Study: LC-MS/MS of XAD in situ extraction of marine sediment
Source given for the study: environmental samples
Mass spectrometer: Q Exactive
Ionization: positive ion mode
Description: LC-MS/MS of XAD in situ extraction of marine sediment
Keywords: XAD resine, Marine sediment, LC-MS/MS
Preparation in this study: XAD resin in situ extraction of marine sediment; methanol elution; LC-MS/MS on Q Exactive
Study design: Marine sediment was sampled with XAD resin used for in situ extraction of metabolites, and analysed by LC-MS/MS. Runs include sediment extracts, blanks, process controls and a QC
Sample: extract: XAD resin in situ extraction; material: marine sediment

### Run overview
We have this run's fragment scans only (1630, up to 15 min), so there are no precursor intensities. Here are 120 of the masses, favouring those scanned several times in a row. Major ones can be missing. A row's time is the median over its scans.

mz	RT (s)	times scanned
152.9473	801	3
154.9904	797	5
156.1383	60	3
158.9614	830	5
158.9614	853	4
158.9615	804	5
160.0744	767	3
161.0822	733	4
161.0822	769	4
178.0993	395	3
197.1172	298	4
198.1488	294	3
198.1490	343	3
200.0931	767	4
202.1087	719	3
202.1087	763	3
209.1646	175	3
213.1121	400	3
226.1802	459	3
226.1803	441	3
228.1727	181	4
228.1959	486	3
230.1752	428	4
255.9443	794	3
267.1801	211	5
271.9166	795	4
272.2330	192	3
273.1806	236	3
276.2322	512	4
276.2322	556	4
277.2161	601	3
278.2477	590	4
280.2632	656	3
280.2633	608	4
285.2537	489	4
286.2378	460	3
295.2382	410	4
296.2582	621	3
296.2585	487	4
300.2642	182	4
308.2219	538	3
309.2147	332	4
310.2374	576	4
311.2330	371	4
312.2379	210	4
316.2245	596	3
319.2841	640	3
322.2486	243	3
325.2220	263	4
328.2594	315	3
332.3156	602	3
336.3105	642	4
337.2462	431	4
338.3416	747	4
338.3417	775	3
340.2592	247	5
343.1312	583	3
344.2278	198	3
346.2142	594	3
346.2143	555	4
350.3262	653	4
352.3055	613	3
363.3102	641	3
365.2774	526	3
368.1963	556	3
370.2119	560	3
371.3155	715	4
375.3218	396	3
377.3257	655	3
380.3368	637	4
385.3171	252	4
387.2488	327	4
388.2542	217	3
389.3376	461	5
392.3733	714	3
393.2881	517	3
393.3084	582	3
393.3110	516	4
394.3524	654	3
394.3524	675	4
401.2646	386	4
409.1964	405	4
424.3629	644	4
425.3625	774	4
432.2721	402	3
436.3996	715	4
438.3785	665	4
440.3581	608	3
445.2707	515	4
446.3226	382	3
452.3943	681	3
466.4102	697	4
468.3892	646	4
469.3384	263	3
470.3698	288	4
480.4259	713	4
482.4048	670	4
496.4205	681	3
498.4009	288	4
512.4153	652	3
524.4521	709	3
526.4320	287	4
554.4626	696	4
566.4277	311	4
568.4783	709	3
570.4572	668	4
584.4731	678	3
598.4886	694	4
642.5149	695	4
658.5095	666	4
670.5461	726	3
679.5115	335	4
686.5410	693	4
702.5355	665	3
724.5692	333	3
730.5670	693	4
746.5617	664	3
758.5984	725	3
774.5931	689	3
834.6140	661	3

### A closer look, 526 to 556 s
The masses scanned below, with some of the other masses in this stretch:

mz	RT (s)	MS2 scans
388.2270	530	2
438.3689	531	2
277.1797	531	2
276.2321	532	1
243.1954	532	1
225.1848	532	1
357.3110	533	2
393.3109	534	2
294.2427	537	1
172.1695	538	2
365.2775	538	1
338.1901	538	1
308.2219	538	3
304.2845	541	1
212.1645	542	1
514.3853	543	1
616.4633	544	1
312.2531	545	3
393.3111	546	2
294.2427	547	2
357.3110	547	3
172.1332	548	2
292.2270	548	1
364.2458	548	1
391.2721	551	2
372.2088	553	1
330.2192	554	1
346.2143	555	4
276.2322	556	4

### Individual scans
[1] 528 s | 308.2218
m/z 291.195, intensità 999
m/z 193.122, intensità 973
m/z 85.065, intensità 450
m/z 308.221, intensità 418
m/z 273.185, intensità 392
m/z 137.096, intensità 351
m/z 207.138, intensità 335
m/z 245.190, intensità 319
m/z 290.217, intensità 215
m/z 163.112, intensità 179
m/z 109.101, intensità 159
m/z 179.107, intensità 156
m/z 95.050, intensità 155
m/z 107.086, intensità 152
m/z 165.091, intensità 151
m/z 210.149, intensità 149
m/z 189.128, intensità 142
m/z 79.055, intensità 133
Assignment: Composition C18H30NO3+; not identified further. Estimated probability 0.99.
Annotated peaks: m/z 79.055 C6H7+ | m/z 85.065 C5H9O+ | m/z 95.050 C6H7O+ | m/z 107.086 C8H11+ | m/z 109.101 C8H13+ | m/z 137.096 C9H13O+ | m/z 163.112 C11H15O+ | m/z 165.091 C10H13O2+ | m/z 179.107 C11H15O2+ | m/z 189.128 C13H17O+ | m/z 193.122 C12H17O2+ | m/z 207.138 C13H19O2+ | m/z 210.149 C12H20NO2+ loss of C6H10O | m/z 245.190 C17H25O+ loss of CH5NO2 | m/z 273.185 C18H25O2+ loss of H2O + NH3 | m/z 291.195 C18H27O3+ loss of NH3 | m/z 308.221 C18H30NO3+ (precursor)

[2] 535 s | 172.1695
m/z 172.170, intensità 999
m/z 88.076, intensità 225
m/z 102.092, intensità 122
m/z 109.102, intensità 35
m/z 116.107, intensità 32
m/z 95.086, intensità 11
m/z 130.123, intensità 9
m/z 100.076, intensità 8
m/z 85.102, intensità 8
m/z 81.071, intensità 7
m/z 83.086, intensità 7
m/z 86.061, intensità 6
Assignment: Likely formula C10H21NO ([M+H]+, ion C10H22NO+). Estimated probability 1.00.
Chance of each structure for C10H21NO [M+H]+: Decanamide, CCCCCCCCCC(N)=O, p=0.20 | not listed, p=0.80
Annotated peaks: m/z 88.076 C4H10NO+ loss of C6H12 | m/z 95.086 C7H11+ | m/z 102.092 C5H12NO+ loss of C5H10 | m/z 109.102 C8H13+ | m/z 116.107 C6H14NO+ loss of C4H8 | m/z 130.123 C7H16NO+ loss of C3H6 | m/z 172.170 C10H22NO+ (precursor)

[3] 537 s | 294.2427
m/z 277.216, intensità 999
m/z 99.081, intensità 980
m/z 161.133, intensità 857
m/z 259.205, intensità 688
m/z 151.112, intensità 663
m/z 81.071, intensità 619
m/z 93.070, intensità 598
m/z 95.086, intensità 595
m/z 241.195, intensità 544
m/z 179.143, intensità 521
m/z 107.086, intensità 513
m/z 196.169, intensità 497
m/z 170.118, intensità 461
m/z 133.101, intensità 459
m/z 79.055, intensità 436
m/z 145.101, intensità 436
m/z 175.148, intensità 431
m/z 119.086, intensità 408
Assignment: Composition C18H32NO2+; not identified further. Estimated probability 0.99.
Annotated peaks: m/z 79.055 C6H7+ | m/z 81.071 C6H9+ | m/z 93.070 C7H9+ | m/z 95.086 C7H11+ | m/z 99.081 C6H11O+ | m/z 107.086 C8H11+ | m/z 119.086 C9H11+ | m/z 133.101 C10H13+ | m/z 145.101 C11H13+ | m/z 151.112 C10H15O+ | m/z 161.133 C12H17+ | m/z 170.118 C9H16NO2+ | m/z 175.148 C13H19+ | m/z 179.143 C12H19O+ | m/z 196.169 C12H22NO+ loss of C6H10O | m/z 241.195 C18H25+ loss of 2 H2O + NH3 | m/z 259.205 C18H27O+ loss of H2O + NH3 | m/z 277.216 C18H29O2+ loss of NH3

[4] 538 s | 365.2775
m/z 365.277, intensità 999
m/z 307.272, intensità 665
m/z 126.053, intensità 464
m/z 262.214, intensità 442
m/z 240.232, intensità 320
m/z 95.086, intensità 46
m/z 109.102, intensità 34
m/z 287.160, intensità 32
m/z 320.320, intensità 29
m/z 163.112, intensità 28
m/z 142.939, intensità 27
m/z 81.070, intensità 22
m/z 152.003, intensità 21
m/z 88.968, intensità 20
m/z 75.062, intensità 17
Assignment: [M+Na]+ of C19H38N2O3: Lauramidopropyl betaine, CCCCCCCCCCCC(=O)NCCC[N+](C)(C)CC(=O)[O-], or an isomer much like it. Estimated probability 0.93.
Annotated peaks: m/z 95.086 C7H11+ | m/z 109.102 C8H13+ | m/z 126.053 C4H9NNaO2+ | m/z 163.112 C11H15O+ | m/z 240.232 C15H30NO+ | m/z 262.214 C15H29NNaO+ | m/z 307.272 C17H36N2NaO+ loss of C2H2O2 | m/z 365.277 C19H38N2NaO3+ (precursor)

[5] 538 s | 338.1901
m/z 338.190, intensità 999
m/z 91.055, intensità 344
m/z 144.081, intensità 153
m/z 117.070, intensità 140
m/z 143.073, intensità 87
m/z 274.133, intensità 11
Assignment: Composition C25H24N+; not identified further. Estimated probability 0.99.
Annotated peaks: m/z 91.055 C7H7+ | m/z 117.070 C9H9+ | m/z 143.073 C10H9N+• | m/z 144.081 C10H10N+ | m/z 338.190 C25H24N+ (precursor)

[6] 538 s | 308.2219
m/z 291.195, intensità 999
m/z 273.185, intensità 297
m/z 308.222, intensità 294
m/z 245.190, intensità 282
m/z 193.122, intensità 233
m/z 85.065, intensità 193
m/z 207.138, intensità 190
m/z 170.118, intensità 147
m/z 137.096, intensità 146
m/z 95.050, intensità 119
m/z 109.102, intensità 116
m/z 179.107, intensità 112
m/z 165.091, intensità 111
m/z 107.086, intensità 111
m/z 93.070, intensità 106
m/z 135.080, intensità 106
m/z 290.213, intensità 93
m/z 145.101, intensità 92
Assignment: Composition C18H30NO3+; not identified further. Estimated probability 0.99.
Annotated peaks: m/z 85.065 C5H9O+ | m/z 93.070 C7H9+ | m/z 95.050 C6H7O+ | m/z 107.086 C8H11+ | m/z 109.102 C8H13+ | m/z 135.080 C9H11O+ | m/z 137.096 C9H13O+ | m/z 145.101 C11H13+ | m/z 165.091 C10H13O2+ | m/z 170.118 C9H16NO2+ | m/z 179.107 C11H15O2+ | m/z 193.122 C12H17O2+ | m/z 207.138 C13H19O2+ | m/z 245.190 C17H25O+ loss of CH5NO2 | m/z 291.195 C18H27O3+ loss of NH3 | m/z 308.222 C18H30NO3+ (precursor)

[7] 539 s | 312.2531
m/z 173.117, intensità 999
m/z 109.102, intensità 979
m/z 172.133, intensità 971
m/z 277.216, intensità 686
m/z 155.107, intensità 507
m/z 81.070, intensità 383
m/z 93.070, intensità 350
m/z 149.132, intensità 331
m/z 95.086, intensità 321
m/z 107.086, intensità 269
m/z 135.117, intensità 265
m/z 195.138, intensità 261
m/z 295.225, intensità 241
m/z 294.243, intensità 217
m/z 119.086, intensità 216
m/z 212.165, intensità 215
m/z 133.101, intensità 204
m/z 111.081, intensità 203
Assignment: Composition C18H34NO3+; not identified further. Estimated probability 0.99.
Annotated peaks: m/z 81.070 C6H9+ | m/z 93.070 C7H9+ | m/z 95.086 C7H11+ | m/z 107.086 C8H11+ | m/z 109.102 C8H13+ | m/z 111.081 C7H11O+ | m/z 119.086 C9H11+ | m/z 133.101 C10H13+ | m/z 135.117 C10H15+ | m/z 149.132 C11H17+ | m/z 155.107 C9H15O2+ | m/z 172.133 C9H18NO2+ | m/z 173.117 C9H17O3+ | m/z 195.138 C12H19O2+ | m/z 212.165 C12H22NO2+ | m/z 294.243 C18H32NO2+ loss of H2O

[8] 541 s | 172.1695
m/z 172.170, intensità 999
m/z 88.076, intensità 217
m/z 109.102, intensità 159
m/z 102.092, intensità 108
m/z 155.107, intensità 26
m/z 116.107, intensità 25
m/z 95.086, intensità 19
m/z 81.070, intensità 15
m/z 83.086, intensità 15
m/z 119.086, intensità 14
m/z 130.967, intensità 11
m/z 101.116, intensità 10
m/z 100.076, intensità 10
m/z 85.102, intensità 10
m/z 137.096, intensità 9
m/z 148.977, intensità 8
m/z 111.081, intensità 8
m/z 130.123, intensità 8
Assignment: Likely formula C10H21NO ([M+H]+, ion C10H22NO+). Estimated probability 0.96.
Chance of each structure for C10H21NO [M+H]+: Decanamide, CCCCCCCCCC(N)=O, p=0.20 | not listed, p=0.80
Annotated peaks: m/z 81.070 C6H9+ | m/z 83.086 C6H11+ loss of C4H11NO | m/z 85.102 C6H13+ loss of C4H9NO | m/z 88.076 C4H10NO+ loss of C6H12 | m/z 95.086 C7H11+ | m/z 100.076 C5H10NO+ loss of C5H12 | m/z 102.092 C5H12NO+ loss of C5H10 | m/z 109.102 C8H13+ | m/z 116.107 C6H14NO+ loss of C4H8 | m/z 172.170 C10H22NO+ (precursor)

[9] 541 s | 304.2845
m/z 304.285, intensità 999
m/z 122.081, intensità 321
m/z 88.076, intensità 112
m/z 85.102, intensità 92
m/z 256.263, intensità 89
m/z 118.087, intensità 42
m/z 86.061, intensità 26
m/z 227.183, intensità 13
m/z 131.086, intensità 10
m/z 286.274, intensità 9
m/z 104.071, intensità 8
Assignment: Tentatively N,N-bis(2-hydroxyethyl)tridecan-1-amine oxide, CCCCCCCCCCCCC[N+]([O-])(CCO)CCO or a related isomer (C17H37NO3, [M+H]+). Estimated probability 0.65.
Annotated peaks: m/z 85.102 C6H13+ | m/z 86.061 C4H8NO+ | m/z 88.076 C4H10NO+ | m/z 118.087 C5H12NO2+ | m/z 122.081 C4H12NO3+ | m/z 256.263 C16H34NO+ loss of CH4O2 | m/z 304.285 C17H38NO3+ (precursor)

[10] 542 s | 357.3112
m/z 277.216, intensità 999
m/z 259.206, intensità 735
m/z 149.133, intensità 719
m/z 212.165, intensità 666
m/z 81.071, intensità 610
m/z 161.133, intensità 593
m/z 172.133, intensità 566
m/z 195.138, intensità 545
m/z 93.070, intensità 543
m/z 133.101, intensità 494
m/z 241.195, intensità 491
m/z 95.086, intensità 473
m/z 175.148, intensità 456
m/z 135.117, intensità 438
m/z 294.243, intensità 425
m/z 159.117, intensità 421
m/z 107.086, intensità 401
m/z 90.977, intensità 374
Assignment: Best ion formula, uncertain: C20H41N2O3+. The call may need more than this one scan. Estimated probability 0.62.
Chance of each structure for C20H40N2O3 [M+H]+: carboxymethyl-dimethyl-[3-(tridecanoylamino)propyl]azanium, CCCCCCCCCCCCC(=O)NCCC[N+](C)(C)CC(=O)[O-], p=0.18 | 2,5-diaminopentanoic acid pentadecanoic acid, CCCCCCCCCCCCCCC(=O)NC(CCCN)C(=O)O, p=0.12 | not listed, p=0.70
Annotated peaks: m/z 81.071 C6H9+ | m/z 93.070 C7H9+ | m/z 95.086 C7H11+ | m/z 107.086 C8H11+ | m/z 133.101 C10H13+ | m/z 135.117 C10H15+ | m/z 149.133 C11H17+ | m/z 159.117 C12H15+ | m/z 161.133 C12H17+ | m/z 172.133 C9H18NO2+ | m/z 175.148 C13H19+ | m/z 195.138 C12H19O2+ | m/z 212.165 C12H22NO2+ | m/z 294.243 C18H32NO2+

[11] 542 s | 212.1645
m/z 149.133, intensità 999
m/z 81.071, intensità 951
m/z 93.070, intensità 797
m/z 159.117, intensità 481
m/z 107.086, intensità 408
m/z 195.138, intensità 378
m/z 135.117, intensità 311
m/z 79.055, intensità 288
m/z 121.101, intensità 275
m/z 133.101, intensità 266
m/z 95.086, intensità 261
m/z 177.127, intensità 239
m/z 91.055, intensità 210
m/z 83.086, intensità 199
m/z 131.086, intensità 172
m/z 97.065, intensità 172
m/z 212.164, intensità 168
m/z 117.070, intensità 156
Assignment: Composition C12H22NO2+; not identified further. Estimated probability 1.00.
Annotated peaks: m/z 79.055 C6H7+ | m/z 81.071 C6H9+ | m/z 83.086 C6H11+ | m/z 91.055 C7H7+ | m/z 93.070 C7H9+ | m/z 95.086 C7H11+ | m/z 97.065 C6H9O+ | m/z 107.086 C8H11+ | m/z 117.070 C9H9+ | m/z 121.101 C9H13+ loss of C3H9NO2 | m/z 131.086 C10H11+ | m/z 133.101 C10H13+ | m/z 135.117 C10H15+ loss of C2H7NO2 | m/z 149.133 C11H17+ loss of CH5NO2 | m/z 159.117 C12H15+ loss of 2 H2O + NH3 | m/z 177.127 C12H17O+ loss of H2O + NH3 | m/z 195.138 C12H19O2+ loss of NH3 | m/z 212.164 C12H22NO2+ (precursor)

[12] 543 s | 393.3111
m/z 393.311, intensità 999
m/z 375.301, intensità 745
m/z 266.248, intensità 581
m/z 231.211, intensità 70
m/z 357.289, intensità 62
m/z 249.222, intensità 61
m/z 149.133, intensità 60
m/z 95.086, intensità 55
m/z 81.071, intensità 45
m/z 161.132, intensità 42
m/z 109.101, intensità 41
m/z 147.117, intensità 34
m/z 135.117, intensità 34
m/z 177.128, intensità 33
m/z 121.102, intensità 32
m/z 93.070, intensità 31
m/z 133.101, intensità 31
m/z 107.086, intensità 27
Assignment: Composition C23H41N2O3+; not identified further. Estimated probability 0.94.
Annotated peaks: m/z 81.071 C6H9+ | m/z 93.070 C7H9+ | m/z 95.086 C7H11+ | m/z 109.101 C8H13+ | m/z 121.102 C9H13+ | m/z 133.101 C10H13+ | m/z 135.117 C10H15+ | m/z 147.117 C11H15+ | m/z 149.133 C11H17+ | m/z 161.132 C12H17+ | m/z 177.128 C12H17O+ | m/z 231.211 C17H27+ | m/z 249.222 C17H29O+ | m/z 266.248 C17H32NO+ | m/z 375.301 C23H39N2O2+ loss of H2O | m/z 393.311 C23H41N2O3+ (precursor)

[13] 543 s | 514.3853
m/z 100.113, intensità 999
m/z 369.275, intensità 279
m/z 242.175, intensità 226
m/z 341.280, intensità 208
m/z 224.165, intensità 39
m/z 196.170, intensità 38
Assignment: Best ion formula, uncertain: C27H52N3O6+. Estimated probability 0.73.
Annotated peaks: m/z 100.113 C6H14N+ | m/z 242.175 C13H24NO3+ | m/z 341.280 C19H37N2O3+ | m/z 369.275 C20H37N2O4+

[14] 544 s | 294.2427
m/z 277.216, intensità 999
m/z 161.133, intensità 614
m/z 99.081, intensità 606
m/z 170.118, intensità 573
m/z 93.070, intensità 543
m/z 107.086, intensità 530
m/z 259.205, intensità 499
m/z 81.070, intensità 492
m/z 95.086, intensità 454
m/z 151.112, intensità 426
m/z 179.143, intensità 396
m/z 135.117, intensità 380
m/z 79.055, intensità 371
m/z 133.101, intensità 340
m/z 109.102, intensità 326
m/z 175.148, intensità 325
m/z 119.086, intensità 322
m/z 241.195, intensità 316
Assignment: Composition C18H32NO2+; not identified further. Estimated probability 0.96.
Annotated peaks: m/z 79.055 C6H7+ | m/z 81.070 C6H9+ | m/z 93.070 C7H9+ | m/z 95.086 C7H11+ | m/z 99.081 C6H11O+ | m/z 107.086 C8H11+ | m/z 109.102 C8H13+ | m/z 119.086 C9H11+ | m/z 133.101 C10H13+ | m/z 135.117 C10H15+ | m/z 151.112 C10H15O+ | m/z 161.133 C12H17+ | m/z 170.118 C9H16NO2+ | m/z 175.148 C13H19+ | m/z 179.143 C12H19O+ | m/z 241.195 C18H25+ loss of 2 H2O + NH3 | m/z 259.205 C18H27O+ loss of H2O + NH3 | m/z 277.216 C18H29O2+ loss of NH3

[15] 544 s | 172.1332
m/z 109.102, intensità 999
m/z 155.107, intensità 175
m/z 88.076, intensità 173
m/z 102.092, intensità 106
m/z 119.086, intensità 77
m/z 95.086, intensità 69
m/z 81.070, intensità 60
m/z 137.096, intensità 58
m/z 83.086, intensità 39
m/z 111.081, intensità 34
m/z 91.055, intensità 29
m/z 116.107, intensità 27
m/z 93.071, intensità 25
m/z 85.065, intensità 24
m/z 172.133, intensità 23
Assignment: Composition C9H18NO2+; not identified further. Estimated probability 1.00.
Annotated peaks: m/z 81.070 C6H9+ loss of C3H9NO2 | m/z 95.086 C7H11+ loss of C2H7NO2 | m/z 109.102 C8H13+ loss of CH5NO2 | m/z 119.086 C9H11+ loss of 2 H2O + NH3 | m/z 137.096 C9H13O+ loss of H2O + NH3 | m/z 155.107 C9H15O2+ loss of NH3 | m/z 172.133 C9H18NO2+ (precursor)

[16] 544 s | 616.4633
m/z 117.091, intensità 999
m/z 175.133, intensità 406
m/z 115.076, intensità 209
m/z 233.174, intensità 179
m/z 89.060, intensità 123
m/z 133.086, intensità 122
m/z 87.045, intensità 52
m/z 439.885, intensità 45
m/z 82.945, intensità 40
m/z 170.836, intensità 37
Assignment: [M+NH4]+ of C30H62O11: PPG (10), CC(O)COC(C)COC(C)COC(C)COC(C)COC(C)COC(C)COC(C)COC(C)COC(C)CO, or an isomer much like it. Estimated probability 0.92.
Chance of each structure for C30H62O11 [M+NH4]+: PPG (10), CC(O)COC(C)COC(C)COC(C)COC(C)COC(C)COC(C)COC(C)COC(C)COC(C)CO, p=0.46 | CC(O)COC(C)COC(C)COC(C)COC(C)COCC(C)OCC(C)OCC(C)OCC(C)OCC(C)O, p=0.10 | not listed, p=0.44
Annotated peaks: m/z 87.045 C4H7O2+ | m/z 89.060 C4H9O2+ | m/z 115.076 C6H11O2+ | m/z 117.091 C6H13O2+ | m/z 133.086 C6H13O3+ | m/z 175.133 C9H19O3+

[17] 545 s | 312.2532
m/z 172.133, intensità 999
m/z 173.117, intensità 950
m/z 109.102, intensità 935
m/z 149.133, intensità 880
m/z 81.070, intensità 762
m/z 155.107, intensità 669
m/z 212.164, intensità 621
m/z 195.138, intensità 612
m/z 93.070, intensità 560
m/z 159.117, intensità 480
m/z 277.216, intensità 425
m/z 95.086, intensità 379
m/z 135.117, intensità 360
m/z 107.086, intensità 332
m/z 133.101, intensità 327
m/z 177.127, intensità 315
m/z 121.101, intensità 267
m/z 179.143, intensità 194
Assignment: Composition C18H34NO3+; not identified further. Estimated probability 0.99.
Annotated peaks: m/z 81.070 C6H9+ | m/z 93.070 C7H9+ | m/z 95.086 C7H11+ | m/z 107.086 C8H11+ | m/z 109.102 C8H13+ | m/z 121.101 C9H13+ | m/z 133.101 C10H13+ | m/z 135.117 C10H15+ | m/z 149.133 C11H17+ | m/z 155.107 C9H15O2+ | m/z 159.117 C12H15+ | m/z 172.133 C9H18NO2+ | m/z 173.117 C9H17O3+ | m/z 179.143 C12H19O+ | m/z 195.138 C12H19O2+ | m/z 212.164 C12H22NO2+ | m/z 277.216 C18H29O2+ loss of H2O + NH3

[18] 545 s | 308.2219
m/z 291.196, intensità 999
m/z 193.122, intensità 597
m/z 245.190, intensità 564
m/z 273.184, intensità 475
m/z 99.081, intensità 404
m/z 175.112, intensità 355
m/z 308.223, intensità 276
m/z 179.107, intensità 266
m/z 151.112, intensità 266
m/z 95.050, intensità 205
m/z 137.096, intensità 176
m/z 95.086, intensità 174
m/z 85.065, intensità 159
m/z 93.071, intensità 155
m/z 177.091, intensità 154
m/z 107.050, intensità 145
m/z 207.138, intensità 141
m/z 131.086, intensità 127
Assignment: Composition C18H30NO3+; not identified further. Estimated probability 0.99.
Annotated peaks: m/z 85.065 C5H9O+ | m/z 93.071 C7H9+ | m/z 95.050 C6H7O+ | m/z 95.086 C7H11+ | m/z 99.081 C6H11O+ | m/z 107.050 C7H7O+ | m/z 131.086 C10H11+ | m/z 137.096 C9H13O+ | m/z 151.112 C10H15O+ | m/z 175.112 C12H15O+ | m/z 177.091 C11H13O2+ | m/z 179.107 C11H15O2+ | m/z 193.122 C12H17O2+ | m/z 207.138 C13H19O2+ | m/z 245.190 C17H25O+ loss of CH5NO2 | m/z 291.196 C18H27O3+ loss of NH3 | m/z 308.223 C18H30NO3+ (precursor)

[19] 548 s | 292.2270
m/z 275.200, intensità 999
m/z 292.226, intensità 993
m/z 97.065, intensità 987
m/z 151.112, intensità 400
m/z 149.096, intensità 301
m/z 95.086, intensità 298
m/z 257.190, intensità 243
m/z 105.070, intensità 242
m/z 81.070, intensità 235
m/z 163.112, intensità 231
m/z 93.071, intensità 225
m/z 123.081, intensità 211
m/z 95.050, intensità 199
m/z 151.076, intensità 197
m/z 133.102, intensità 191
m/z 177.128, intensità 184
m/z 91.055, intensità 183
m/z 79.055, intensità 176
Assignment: Composition C18H30NO2+; not identified further. Estimated probability 1.00.
Annotated peaks: m/z 79.055 C6H7+ | m/z 81.070 C6H9+ | m/z 91.055 C7H7+ | m/z 93.071 C7H9+ | m/z 95.050 C6H7O+ | m/z 95.086 C7H11+ | m/z 97.065 C6H9O+ | m/z 105.070 C8H9+ | m/z 123.081 C8H11O+ | m/z 133.102 C10H13+ | m/z 149.096 C10H13O+ | m/z 151.076 C9H11O2+ | m/z 151.112 C10H15O+ | m/z 163.112 C11H15O+ | m/z 177.128 C12H17O+ | m/z 257.190 C18H25O+ loss of H2O + NH3 | m/z 275.200 C18H27O2+ loss of NH3 | m/z 292.226 C18H30NO2+ (precursor)

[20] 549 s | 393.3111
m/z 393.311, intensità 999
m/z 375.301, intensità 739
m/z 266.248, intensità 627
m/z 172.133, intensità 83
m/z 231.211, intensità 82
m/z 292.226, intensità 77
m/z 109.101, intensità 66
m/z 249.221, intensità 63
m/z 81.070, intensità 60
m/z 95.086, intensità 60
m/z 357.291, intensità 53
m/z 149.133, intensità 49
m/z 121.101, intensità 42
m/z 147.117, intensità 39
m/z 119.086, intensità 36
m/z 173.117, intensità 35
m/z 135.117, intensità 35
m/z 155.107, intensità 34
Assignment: Composition C23H41N2O3+; not identified further. Estimated probability 0.94.
Annotated peaks: m/z 81.070 C6H9+ | m/z 95.086 C7H11+ | m/z 109.101 C8H13+ | m/z 119.086 C9H11+ | m/z 121.101 C9H13+ | m/z 135.117 C10H15+ | m/z 147.117 C11H15+ | m/z 149.133 C11H17+ | m/z 155.107 C9H15O2+ | m/z 172.133 C9H18NO2+ | m/z 173.117 C9H17O3+ | m/z 231.211 C17H27+ | m/z 249.221 C17H29O+ | m/z 266.248 C17H32NO+ | m/z 357.291 C23H37N2O+ loss of 2 H2O | m/z 375.301 C23H39N2O2+ loss of H2O | m/z 393.311 C23H41N2O3+ (precursor)

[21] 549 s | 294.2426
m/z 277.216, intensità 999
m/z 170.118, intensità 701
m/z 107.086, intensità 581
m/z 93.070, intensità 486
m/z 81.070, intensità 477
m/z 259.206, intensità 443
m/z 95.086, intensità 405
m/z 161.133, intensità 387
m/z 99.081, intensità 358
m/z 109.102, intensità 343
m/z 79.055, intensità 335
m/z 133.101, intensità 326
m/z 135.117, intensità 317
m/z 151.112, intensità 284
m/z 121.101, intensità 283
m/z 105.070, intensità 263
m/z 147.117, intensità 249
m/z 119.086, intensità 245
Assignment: Composition C18H32NO2+; not identified further. Estimated probability 0.93.
Annotated peaks: m/z 79.055 C6H7+ | m/z 81.070 C6H9+ | m/z 93.070 C7H9+ | m/z 95.086 C7H11+ | m/z 99.081 C6H11O+ | m/z 105.070 C8H9+ | m/z 107.086 C8H11+ | m/z 109.102 C8H13+ | m/z 119.086 C9H11+ | m/z 121.101 C9H13+ | m/z 133.101 C10H13+ | m/z 135.117 C10H15+ | m/z 147.117 C11H15+ | m/z 151.112 C10H15O+ | m/z 161.133 C12H17+ | m/z 170.118 C9H16NO2+ | m/z 259.206 C18H27O+ loss of H2O + NH3 | m/z 277.216 C18H29O2+ loss of NH3

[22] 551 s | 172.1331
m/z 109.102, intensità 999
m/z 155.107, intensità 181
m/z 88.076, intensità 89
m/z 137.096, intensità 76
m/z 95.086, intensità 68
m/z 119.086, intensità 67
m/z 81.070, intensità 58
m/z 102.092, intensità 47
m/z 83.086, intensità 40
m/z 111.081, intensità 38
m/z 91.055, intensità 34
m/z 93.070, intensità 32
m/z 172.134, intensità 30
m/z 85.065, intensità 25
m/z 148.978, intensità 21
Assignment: Composition C9H18NO2+; not identified further. Estimated probability 1.00.
Annotated peaks: m/z 81.070 C6H9+ loss of C3H9NO2 | m/z 83.086 C6H11+ loss of C3H7NO2 | m/z 95.086 C7H11+ loss of C2H7NO2 | m/z 109.102 C8H13+ loss of CH5NO2 | m/z 119.086 C9H11+ loss of 2 H2O + NH3 | m/z 137.096 C9H13O+ loss of H2O + NH3 | m/z 155.107 C9H15O2+ loss of NH3 | m/z 172.134 C9H18NO2+ (precursor)

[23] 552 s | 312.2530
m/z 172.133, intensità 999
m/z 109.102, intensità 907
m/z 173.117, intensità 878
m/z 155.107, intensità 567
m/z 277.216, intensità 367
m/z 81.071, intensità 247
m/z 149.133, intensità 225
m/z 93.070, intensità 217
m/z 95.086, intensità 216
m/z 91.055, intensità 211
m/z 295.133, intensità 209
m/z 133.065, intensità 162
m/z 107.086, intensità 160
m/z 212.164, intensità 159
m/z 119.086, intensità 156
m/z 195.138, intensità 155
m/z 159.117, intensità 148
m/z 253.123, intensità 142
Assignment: Composition C18H34NO3+; not identified further. Estimated probability 0.99.
Annotated peaks: m/z 81.071 C6H9+ | m/z 91.055 C7H7+ | m/z 93.070 C7H9+ | m/z 95.086 C7H11+ | m/z 107.086 C8H11+ | m/z 109.102 C8H13+ | m/z 119.086 C9H11+ | m/z 133.065 C9H9O+ | m/z 149.133 C11H17+ | m/z 155.107 C9H15O2+ | m/z 159.117 C12H15+ | m/z 172.133 C9H18NO2+ | m/z 173.117 C9H17O3+ | m/z 195.138 C12H19O2+ | m/z 212.164 C12H22NO2+ | m/z 277.216 C18H29O2+ loss of H2O + NH3

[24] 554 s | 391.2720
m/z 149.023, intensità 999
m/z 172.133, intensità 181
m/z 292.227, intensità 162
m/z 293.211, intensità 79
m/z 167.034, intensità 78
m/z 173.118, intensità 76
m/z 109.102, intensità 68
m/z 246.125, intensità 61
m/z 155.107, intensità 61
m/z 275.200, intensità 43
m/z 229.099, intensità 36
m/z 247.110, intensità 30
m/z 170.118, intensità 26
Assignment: By mass alone: 173.118 C9H17O3+, 172.133 C9H18NO2+, 155.107 C9H15O2+, 109.102 C8H13+.

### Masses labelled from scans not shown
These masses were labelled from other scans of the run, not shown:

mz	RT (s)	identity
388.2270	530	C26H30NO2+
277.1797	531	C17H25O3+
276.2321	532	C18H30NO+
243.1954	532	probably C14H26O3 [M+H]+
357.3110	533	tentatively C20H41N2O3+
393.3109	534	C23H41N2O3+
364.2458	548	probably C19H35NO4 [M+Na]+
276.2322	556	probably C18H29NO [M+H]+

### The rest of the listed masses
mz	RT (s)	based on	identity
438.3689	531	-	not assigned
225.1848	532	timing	probably [M+H-H2O]+ of the molecule that gives 243.1954 (C14H26O3)
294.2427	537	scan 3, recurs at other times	C18H32NO2+ (perhaps background, or a peak's tail)
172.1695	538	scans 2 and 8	probably C10H21NO [M+H]+
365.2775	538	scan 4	Lauramidopropyl betaine or an isomer, C19H38N2O3 [M+Na]+, usually a lab contaminant
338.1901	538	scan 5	C25H24N+
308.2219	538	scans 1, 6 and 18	C18H30NO3+
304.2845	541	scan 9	tentatively N,N-bis(2-hydroxyethyl)tridecan-1-amine oxide or an isomer, C17H37NO3 [M+H]+, usually a lab contaminant
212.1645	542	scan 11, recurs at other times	C12H22NO2+ (perhaps background, or a peak's tail)
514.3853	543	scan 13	tentatively C27H52N3O6+
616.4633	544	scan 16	PPG (10) or an isomer, C30H62O11 [M+NH4]+, usually a lab contaminant
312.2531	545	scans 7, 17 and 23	C18H34NO3+
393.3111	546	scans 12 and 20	C23H41N2O3+
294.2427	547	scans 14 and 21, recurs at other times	C18H32NO2+ (perhaps background, or a peak's tail)
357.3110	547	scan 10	tentatively C20H41N2O3+
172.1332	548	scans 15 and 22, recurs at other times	C9H18NO2+ (perhaps background, or a peak's tail)
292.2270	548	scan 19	C18H30NO2+
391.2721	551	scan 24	not assigned
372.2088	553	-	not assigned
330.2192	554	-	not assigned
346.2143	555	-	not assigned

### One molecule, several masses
- At 532 s, 2 masses probably come from one molecule, C14H26O3: 243.1954 [M+H]+ and 225.1848 [M+H-H2O]+.